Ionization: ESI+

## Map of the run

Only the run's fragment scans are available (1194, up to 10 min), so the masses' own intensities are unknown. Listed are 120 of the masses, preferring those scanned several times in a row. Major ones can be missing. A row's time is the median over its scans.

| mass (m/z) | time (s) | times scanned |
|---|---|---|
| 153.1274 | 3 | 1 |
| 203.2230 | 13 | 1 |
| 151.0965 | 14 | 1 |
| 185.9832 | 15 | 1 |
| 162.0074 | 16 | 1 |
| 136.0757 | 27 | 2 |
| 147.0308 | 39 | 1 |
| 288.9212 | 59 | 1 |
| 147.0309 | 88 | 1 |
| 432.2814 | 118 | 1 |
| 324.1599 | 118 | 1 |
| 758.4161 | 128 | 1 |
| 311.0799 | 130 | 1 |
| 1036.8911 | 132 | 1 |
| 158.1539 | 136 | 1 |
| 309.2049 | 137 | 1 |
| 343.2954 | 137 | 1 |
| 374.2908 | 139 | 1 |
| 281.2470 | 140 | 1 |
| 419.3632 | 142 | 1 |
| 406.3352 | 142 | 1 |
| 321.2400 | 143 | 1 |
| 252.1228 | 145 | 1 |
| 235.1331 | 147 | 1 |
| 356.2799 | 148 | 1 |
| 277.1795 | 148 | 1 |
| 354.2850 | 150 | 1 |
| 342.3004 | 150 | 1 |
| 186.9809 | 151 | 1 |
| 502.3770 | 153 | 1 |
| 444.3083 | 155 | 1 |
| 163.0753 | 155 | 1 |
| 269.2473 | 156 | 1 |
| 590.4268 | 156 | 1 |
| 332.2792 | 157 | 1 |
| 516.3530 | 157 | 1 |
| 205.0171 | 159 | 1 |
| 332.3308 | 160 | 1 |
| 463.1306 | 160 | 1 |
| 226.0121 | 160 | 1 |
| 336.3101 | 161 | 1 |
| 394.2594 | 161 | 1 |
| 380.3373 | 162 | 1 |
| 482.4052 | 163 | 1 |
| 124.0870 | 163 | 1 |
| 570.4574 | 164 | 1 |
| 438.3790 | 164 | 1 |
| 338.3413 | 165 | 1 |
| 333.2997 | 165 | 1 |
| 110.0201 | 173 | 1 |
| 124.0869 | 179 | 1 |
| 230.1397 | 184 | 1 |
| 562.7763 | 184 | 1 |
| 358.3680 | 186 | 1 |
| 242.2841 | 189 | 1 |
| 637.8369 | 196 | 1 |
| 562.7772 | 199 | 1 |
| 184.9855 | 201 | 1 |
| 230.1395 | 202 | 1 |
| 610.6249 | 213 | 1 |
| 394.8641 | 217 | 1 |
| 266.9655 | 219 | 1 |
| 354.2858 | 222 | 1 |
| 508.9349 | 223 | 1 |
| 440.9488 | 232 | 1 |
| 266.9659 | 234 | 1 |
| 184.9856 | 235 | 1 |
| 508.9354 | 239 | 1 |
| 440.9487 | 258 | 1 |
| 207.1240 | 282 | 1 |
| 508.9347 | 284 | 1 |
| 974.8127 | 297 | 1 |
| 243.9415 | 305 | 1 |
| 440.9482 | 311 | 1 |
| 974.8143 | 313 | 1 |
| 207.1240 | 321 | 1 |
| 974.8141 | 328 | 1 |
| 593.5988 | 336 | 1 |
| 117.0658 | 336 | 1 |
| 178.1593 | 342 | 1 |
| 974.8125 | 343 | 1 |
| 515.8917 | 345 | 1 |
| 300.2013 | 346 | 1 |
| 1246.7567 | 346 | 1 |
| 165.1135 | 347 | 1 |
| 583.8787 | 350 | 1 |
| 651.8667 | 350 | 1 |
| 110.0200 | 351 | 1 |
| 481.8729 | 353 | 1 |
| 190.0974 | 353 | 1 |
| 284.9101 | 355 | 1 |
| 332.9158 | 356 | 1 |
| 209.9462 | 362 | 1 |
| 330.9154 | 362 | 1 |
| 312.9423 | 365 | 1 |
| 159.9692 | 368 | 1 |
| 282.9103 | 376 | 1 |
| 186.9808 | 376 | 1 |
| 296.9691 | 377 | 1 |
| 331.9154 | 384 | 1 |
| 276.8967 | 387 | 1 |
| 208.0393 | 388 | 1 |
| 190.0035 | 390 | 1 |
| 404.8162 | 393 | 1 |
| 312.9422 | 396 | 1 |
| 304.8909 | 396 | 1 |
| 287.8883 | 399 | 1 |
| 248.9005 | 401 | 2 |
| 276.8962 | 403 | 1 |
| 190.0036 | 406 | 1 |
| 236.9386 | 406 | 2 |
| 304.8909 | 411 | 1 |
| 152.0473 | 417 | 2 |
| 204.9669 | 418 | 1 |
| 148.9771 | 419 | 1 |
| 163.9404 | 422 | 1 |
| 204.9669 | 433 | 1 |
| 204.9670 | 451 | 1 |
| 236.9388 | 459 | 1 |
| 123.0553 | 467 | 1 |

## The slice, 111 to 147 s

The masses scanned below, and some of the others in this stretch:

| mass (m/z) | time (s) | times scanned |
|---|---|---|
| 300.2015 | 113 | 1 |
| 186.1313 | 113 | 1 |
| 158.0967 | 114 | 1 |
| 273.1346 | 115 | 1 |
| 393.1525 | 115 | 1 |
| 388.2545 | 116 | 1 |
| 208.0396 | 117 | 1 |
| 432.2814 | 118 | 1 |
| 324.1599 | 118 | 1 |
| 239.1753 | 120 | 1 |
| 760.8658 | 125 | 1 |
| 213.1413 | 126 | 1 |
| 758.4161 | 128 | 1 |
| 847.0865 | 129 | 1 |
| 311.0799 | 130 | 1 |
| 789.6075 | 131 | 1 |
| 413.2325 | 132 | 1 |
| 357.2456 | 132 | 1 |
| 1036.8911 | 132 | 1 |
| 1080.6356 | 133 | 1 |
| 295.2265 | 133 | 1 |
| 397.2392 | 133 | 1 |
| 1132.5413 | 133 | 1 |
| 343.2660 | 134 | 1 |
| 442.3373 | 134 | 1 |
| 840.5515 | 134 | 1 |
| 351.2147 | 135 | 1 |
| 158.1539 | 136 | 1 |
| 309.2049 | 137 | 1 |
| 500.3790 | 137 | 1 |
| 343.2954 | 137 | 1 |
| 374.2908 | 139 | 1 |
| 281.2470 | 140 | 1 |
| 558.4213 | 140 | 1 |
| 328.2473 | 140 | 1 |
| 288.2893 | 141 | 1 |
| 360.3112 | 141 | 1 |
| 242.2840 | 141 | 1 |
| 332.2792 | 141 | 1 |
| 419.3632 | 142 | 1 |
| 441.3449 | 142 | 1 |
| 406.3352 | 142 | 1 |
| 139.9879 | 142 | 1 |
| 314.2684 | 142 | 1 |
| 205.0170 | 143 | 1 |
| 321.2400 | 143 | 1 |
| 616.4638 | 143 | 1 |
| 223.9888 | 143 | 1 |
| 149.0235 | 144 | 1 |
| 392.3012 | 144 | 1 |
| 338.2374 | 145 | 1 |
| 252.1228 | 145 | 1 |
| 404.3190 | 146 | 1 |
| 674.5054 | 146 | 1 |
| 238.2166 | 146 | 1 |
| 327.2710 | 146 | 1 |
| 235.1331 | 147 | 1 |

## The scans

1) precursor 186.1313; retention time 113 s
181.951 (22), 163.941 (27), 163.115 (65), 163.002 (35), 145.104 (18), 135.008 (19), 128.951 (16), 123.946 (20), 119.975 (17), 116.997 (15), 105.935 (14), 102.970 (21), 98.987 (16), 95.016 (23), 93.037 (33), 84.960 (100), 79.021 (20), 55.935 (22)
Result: No annotation.

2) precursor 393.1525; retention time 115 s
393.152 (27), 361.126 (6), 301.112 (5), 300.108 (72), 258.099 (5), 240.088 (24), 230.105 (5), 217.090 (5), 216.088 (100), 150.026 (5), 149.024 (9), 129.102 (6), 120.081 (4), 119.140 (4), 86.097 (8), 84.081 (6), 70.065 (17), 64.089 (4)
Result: [M+H]+ of C16H20N6O6; best candidate, uncertain: COC(=O)NC(C(=O)OC)C(O)Cc1c(C)nc2n(C)c3nc[nH]c3c(=O)n12. Likely class: Carboxylic acids and derivatives.
Peaks: m/z 70.065 C4H8N+ | m/z 84.081 C5H10N+ | m/z 86.097 C5H12N+ | m/z 129.102 C6H13N2O+ | m/z 149.024 C8H5O3+ | m/z 216.088 C10H10N5O+ | m/z 258.099 C12H12N5O2+ | m/z 300.108 C14H14N5O3+ (loss of C2H7NO3) | m/z 361.126 C15H17N6O5+ (loss of CH4O) | m/z 393.152 C16H21N6O6+ (precursor)
Candidates for C16H20N6O6 [M+H]+, with the chance of each: COC(=O)NC(C(=O)OC)C(O)Cc1c(C)nc2n(C)c3nc[nH]c3c(=O)n12: 64% | COC(=O)NC(CC(O)c1c(C)nc2n(C)c3nc[nH]c3c(=O)n12)C(=O)OC (in silico): 3% | other: 33%

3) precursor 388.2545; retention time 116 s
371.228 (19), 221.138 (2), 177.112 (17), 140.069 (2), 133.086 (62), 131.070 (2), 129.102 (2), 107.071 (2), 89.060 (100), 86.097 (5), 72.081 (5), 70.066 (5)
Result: [M+NH4]+ of C16H34O9, probably Octaethylene glycol, OCCOCCOCCOCCOCCOCCOCCOCCO. Likely class: Organooxygen compounds.
Peaks: m/z 89.060 C4H9O2+ (*CCOCCO) | m/z 133.086 C6H13O3+ (*CCOCCOCCO) | m/z 177.112 C8H17O4+ (*CCOCCOCCOCCO) | m/z 371.228 C16H35O9+ (loss of NH3)
Candidates for C16H34O9 [M+NH4]+, with the chance of each: Octaethylene glycol, OCCOCCOCCOCCOCCOCCOCCOCCO: 90% | other: 10%

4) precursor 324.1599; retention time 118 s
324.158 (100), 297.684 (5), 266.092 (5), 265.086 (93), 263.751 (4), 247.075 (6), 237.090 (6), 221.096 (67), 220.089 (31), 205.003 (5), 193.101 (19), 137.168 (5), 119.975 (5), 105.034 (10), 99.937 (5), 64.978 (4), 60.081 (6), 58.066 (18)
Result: Ion formula C20H22NO3+; adduct and structure open.
Peaks: m/z 58.066 C3H8N+ | m/z 60.081 C3H10N+ | m/z 105.034 C7H5O+ | m/z 193.101 C15H13+ | m/z 220.089 C16H12O+• | m/z 221.096 C16H13O+ | m/z 237.090 C16H13O2+ (loss of C4H9NO) | m/z 247.075 C17H11O2+ | m/z 265.086 C17H13O3+ (loss of C3H9N) | m/z 324.158 C20H22NO3+ (precursor)

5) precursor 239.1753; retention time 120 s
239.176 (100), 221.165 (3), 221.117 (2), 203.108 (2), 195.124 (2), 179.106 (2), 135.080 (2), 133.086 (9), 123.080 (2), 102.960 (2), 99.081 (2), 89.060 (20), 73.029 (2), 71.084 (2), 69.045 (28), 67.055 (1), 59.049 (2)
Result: C13H23N2O2+; most likely C13H22N2O2 as [M+H]+. No structure assigned.
Peaks: m/z 59.049 C3H7O+ | m/z 67.055 C5H7+ | m/z 69.045 C3H5N2+ | m/z 73.029 C3H5O2+ | m/z 99.081 C6H11O+ | m/z 123.080 C8H11O+ | m/z 135.080 C9H11O+ | m/z 179.106 C11H15O2+ (loss of C2H8N2) | m/z 221.165 C13H21N2O+ (loss of H2O) | m/z 239.176 C13H23N2O2+ (precursor)
Candidates for C13H22N2O2 [M+H]+, with the chance of each: 10-imidazol-1-yldecanoic acid, O=C(O)CCCCCCCCCn1ccnc1: 50% | 8-imidazol-1-yl-8-methylnonanoic acid, CC(C)(CCCCCCC(=O)O)n1ccnc1: 4% | other: 46%

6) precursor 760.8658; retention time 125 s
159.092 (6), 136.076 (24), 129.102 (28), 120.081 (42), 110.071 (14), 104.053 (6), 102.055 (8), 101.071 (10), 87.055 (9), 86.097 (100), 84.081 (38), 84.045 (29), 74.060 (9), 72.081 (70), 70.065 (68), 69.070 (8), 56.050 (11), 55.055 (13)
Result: Unknown.

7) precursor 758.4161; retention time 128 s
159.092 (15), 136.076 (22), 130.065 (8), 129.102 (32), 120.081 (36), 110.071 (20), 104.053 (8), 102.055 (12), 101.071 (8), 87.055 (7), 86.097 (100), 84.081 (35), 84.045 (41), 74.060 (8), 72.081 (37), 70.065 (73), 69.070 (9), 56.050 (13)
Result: Not annotated.

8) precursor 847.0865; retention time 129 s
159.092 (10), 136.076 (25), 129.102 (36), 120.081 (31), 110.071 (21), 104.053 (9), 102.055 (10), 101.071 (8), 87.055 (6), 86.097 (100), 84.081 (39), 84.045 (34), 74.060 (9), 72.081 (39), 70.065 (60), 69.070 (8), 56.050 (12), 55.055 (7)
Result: No annotation.

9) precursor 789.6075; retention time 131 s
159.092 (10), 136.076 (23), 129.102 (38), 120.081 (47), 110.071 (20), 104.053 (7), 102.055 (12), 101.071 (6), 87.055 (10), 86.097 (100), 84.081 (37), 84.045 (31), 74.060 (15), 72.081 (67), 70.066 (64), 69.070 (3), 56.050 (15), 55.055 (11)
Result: No annotation.

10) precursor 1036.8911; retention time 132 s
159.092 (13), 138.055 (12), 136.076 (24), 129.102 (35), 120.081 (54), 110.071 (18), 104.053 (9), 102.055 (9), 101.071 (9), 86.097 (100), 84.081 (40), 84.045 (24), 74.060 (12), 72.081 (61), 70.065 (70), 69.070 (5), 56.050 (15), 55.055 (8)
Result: Unknown.

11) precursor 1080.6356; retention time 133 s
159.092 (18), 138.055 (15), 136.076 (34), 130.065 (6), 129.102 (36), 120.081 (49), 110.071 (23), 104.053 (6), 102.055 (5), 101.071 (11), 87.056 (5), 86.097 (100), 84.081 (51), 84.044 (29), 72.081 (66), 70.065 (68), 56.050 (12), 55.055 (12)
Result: Unknown.

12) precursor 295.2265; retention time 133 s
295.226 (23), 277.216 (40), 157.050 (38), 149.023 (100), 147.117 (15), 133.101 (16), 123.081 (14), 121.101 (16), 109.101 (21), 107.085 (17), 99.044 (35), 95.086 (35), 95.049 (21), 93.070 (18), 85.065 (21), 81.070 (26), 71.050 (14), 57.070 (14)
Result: Ion formula C18H31O3+; adduct and structure open.
Peaks: m/z 57.070 C4H9+ | m/z 71.050 C4H7O+ | m/z 81.070 C6H9+ | m/z 85.065 C5H9O+ | m/z 93.070 C7H9+ | m/z 95.049 C6H7O+ | m/z 95.086 C7H11+ | m/z 99.044 C5H7O2+ | m/z 107.085 C8H11+ | m/z 109.101 C8H13+ | m/z 121.101 C9H13+ | m/z 123.081 C8H11O+ | m/z 133.101 C10H13+ | m/z 147.117 C11H15+ | m/z 277.216 C18H29O2+ (loss of H2O) | m/z 295.226 C18H31O3+ (precursor)

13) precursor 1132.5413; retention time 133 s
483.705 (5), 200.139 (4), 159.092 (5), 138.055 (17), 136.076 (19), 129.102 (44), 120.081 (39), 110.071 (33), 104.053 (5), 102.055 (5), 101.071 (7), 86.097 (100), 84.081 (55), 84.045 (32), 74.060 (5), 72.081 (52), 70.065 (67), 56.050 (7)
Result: No confident match or formula.

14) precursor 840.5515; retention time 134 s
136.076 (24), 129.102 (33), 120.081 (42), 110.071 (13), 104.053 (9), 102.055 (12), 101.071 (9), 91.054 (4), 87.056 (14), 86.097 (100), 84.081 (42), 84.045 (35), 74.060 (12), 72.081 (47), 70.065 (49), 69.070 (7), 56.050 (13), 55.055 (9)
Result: No confident match or formula.

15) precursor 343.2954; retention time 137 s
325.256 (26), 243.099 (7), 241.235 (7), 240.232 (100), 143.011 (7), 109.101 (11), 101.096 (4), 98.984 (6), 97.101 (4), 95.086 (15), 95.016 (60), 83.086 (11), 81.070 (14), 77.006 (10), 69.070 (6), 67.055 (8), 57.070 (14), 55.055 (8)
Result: Ion formula C19H39N2O3+; adduct and structure open. Likely class: Carboxylic acids and derivatives.
Peaks: m/z 55.055 C4H7+ | m/z 57.070 C4H9+ | m/z 67.055 C5H7+ | m/z 69.070 C5H9+ | m/z 81.070 C6H9+ | m/z 83.086 C6H11+ | m/z 95.086 C7H11+ | m/z 97.101 C7H13+ | m/z 101.096 C6H13O+ | m/z 109.101 C8H13+ | m/z 240.232 C15H30NO+

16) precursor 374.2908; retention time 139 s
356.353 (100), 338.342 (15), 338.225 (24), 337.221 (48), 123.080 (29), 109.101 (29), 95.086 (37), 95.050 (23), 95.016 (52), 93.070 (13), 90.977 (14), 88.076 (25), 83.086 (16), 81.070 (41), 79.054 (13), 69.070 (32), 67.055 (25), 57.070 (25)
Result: Unknown.

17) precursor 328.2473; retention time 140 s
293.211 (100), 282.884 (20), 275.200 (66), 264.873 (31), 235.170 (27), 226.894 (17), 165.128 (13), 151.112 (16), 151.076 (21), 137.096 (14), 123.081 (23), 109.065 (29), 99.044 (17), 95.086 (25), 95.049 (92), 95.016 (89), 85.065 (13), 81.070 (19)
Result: C18H34NO4+; most likely C18H30O4 as [M+NH4]+. No structure assigned.
Peaks: m/z 81.070 C6H9+ | m/z 85.065 C5H9O+ | m/z 95.049 C6H7O+ | m/z 95.086 C7H11+ | m/z 99.044 C5H7O2+ | m/z 109.065 C7H9O+ | m/z 123.081 C8H11O+ | m/z 137.096 C9H13O+ | m/z 151.076 C9H11O2+ | m/z 151.112 C10H15O+ | m/z 165.128 C11H17O+ | m/z 235.170 C15H23O2+ | m/z 275.200 C18H27O2+ (loss of 2 H2O + NH3) | m/z 293.211 C18H29O3+ (loss of H2O + NH3)

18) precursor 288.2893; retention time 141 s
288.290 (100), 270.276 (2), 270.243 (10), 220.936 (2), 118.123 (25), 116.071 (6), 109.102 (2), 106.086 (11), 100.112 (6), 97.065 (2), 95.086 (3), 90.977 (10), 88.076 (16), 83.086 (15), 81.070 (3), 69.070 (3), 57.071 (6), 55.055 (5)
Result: Ion formula C17H38NO2+; adduct and structure open.
Peaks: m/z 55.055 C4H7+ | m/z 57.071 C4H9+ | m/z 69.070 C5H9+ | m/z 81.070 C6H9+ | m/z 83.086 C6H11+ | m/z 95.086 C7H11+ | m/z 97.065 C6H9O+ | m/z 109.102 C8H13+ | m/z 288.290 C17H38NO2+ (precursor)

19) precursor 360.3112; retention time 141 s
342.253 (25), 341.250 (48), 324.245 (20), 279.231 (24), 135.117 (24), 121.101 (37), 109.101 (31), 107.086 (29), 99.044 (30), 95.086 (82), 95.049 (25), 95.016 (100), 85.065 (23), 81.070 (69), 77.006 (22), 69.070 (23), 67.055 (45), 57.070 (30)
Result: Best ion formula, uncertain: C20H42NO4+. This ion alone may not settle the call.
Peaks: m/z 57.070 C4H9+ | m/z 67.055 C5H7+ | m/z 69.070 C5H9+ | m/z 81.070 C6H9+ | m/z 85.065 C5H9O+ | m/z 95.049 C6H7O+ | m/z 95.086 C7H11+ | m/z 99.044 C5H7O2+ | m/z 107.086 C8H11+ | m/z 109.101 C8H13+ | m/z 121.101 C9H13+ | m/z 135.117 C10H15+ | m/z 279.231 C18H31O2+

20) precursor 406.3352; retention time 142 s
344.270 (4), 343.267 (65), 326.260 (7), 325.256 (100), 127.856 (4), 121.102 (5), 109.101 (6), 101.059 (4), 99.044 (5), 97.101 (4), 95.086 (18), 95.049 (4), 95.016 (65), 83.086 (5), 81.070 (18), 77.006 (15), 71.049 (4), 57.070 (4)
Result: Best ion formula, uncertain: C22H48NO3S+.
Peaks: m/z 57.070 C4H9+ | m/z 77.006 C2H5OS+ | m/z 81.070 C6H9+ | m/z 83.086 C6H11+ | m/z 95.016 C2H7O2S+ | m/z 95.049 C6H7O+ | m/z 95.086 C7H11+ | m/z 99.044 C5H7O2+ | m/z 101.059 C5H9O2+ | m/z 109.101 C8H13+ | m/z 121.102 C9H13+ | m/z 325.256 C20H37OS+ | m/z 343.267 C20H39O2S+

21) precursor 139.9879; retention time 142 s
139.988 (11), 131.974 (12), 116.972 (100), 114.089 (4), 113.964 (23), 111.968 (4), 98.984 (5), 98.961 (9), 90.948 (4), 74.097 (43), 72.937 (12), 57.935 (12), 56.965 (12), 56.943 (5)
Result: Reads as inorganic or metal-containing ion.

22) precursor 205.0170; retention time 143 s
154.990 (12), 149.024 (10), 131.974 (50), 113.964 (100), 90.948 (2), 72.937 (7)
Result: Reads as inorganic or metal-containing ion.

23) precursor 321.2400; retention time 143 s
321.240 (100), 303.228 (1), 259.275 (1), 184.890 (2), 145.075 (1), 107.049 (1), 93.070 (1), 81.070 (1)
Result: Best ion formula, uncertain: C18H34NaO3+.

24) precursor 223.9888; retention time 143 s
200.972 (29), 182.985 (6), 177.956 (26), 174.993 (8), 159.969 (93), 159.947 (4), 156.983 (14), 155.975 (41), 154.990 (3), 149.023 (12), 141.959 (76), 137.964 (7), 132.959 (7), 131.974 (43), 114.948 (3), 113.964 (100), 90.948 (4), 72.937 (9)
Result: Reads as inorganic or metal-containing ion.

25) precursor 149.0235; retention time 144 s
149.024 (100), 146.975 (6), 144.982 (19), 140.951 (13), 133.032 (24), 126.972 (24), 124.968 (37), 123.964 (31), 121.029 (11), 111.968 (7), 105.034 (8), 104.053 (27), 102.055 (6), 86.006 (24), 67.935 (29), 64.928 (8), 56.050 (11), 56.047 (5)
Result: Reads as inorganic or metal-containing ion.

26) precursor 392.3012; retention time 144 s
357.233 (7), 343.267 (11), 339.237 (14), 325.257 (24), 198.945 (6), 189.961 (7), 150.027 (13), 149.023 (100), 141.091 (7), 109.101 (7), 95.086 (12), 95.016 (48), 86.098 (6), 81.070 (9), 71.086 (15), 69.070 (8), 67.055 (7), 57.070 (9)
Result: No annotation.

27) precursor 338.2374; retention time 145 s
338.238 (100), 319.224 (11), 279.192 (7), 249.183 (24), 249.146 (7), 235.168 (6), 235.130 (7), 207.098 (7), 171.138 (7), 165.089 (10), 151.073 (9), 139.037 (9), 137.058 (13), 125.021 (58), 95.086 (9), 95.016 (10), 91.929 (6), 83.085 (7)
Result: Not annotated.

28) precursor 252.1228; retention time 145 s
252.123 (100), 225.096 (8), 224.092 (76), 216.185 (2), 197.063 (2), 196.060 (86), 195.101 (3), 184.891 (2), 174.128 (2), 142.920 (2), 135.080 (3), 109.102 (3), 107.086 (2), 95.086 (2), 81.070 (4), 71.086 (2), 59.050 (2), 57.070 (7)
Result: Tentatively CCOC(=O)c1cc(C(=O)OCC)c(C)nc1C or a related isomer (C13H17NO4, [M+H]+). Likely class: Pyridines and derivatives.
Peaks: m/z 57.070 C4H9+ | m/z 81.070 C6H9+ | m/z 196.060 C9H10NO4+ (loss of C4H8) | m/z 224.092 C11H14NO4+ (loss of C2H4) | m/z 252.123 C13H18NO4+ (precursor)
Candidates for C13H17NO4 [M+H]+, with the chance of each: CCOC(=O)c1cc(C(=O)OCC)c(C)nc1C: 42% | diethyl 2-ethylpyridine-3,5-dicarboxylate, CCOC(=O)c1cnc(CC)c(C(=O)OCC)c1: 8% | other: 50%

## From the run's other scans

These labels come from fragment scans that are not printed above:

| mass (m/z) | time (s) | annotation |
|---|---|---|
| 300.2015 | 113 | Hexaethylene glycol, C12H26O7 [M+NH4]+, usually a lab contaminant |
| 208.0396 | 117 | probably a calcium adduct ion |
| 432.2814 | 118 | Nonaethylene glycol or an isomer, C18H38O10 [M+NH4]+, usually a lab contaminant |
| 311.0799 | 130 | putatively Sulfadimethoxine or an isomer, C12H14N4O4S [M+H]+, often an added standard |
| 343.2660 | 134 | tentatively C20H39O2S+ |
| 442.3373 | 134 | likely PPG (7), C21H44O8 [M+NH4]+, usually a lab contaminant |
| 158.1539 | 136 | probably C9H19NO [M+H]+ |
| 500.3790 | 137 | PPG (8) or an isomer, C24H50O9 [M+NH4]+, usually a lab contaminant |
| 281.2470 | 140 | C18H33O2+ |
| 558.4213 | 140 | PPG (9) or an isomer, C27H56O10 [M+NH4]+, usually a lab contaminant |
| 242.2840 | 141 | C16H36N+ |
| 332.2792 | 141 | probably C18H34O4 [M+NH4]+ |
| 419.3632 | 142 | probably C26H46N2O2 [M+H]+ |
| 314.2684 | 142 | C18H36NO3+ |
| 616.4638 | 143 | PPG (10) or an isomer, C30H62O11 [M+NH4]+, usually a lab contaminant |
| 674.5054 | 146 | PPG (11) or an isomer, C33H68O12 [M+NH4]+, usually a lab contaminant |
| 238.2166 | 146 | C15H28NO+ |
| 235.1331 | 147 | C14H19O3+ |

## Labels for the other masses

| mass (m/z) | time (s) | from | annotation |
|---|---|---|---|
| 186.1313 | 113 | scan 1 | not assigned |
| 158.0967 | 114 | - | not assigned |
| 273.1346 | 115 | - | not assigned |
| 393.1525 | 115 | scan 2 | tentatively COC(=O)NC(C(=O)OC)C(O)Cc1c(C)nc2n(C)c3nc[nH]c3c(=O)n12, C16H20N6O6 [M+H]+ |
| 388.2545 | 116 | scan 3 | likely Octaethylene glycol, C16H34O9 [M+NH4]+, usually a lab contaminant |
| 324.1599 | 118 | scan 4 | C20H22NO3+ |
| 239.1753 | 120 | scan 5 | probably C13H22N2O2 [M+H]+ |
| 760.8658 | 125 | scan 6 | not assigned |
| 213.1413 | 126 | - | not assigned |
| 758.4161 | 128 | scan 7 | not assigned |
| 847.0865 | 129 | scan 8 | not assigned |
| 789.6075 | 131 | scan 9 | not assigned |
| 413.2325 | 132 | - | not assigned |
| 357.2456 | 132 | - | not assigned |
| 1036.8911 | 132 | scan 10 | not assigned |
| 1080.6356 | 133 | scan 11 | not assigned |
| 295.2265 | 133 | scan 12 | C18H31O3+ |
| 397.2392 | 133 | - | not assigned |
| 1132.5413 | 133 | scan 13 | not assigned |
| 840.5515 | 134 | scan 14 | not assigned |
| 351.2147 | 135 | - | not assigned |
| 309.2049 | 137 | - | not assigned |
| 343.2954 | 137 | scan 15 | C19H39N2O3+ |
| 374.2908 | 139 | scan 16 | not assigned |
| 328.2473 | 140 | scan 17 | probably C18H30O4 [M+NH4]+ |
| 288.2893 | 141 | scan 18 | C17H38NO2+ |
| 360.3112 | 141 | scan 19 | tentatively C20H42NO4+ |
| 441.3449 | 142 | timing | probably [M+Na]+ of the molecule that gives 419.3632 (C26H46N2O2) |
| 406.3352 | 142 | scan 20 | tentatively C22H48NO3S+ |
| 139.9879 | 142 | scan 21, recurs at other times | probably an inorganic or metal-containing ion (perhaps background, or a peak's tail) |
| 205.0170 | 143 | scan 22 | probably an inorganic or metal-containing ion |
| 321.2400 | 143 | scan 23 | tentatively C18H34NaO3+ |
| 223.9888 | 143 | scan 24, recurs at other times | probably an inorganic or metal-containing ion (perhaps background, or a peak's tail) |
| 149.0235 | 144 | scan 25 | probably an inorganic or metal-containing ion |
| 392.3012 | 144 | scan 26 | not assigned |
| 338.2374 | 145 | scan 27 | not assigned |
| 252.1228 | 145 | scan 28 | tentatively CCOC(=O)c1cc(C(=O)OCC)c(C)nc1C or an isomer, C13H17NO4 [M+H]+ |
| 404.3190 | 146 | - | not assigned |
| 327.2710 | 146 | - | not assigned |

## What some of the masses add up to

- At 142 s, 2 masses probably come from one molecule, C26H46N2O2: 419.3632 [M+H]+ and 441.3449 [M+Na]+.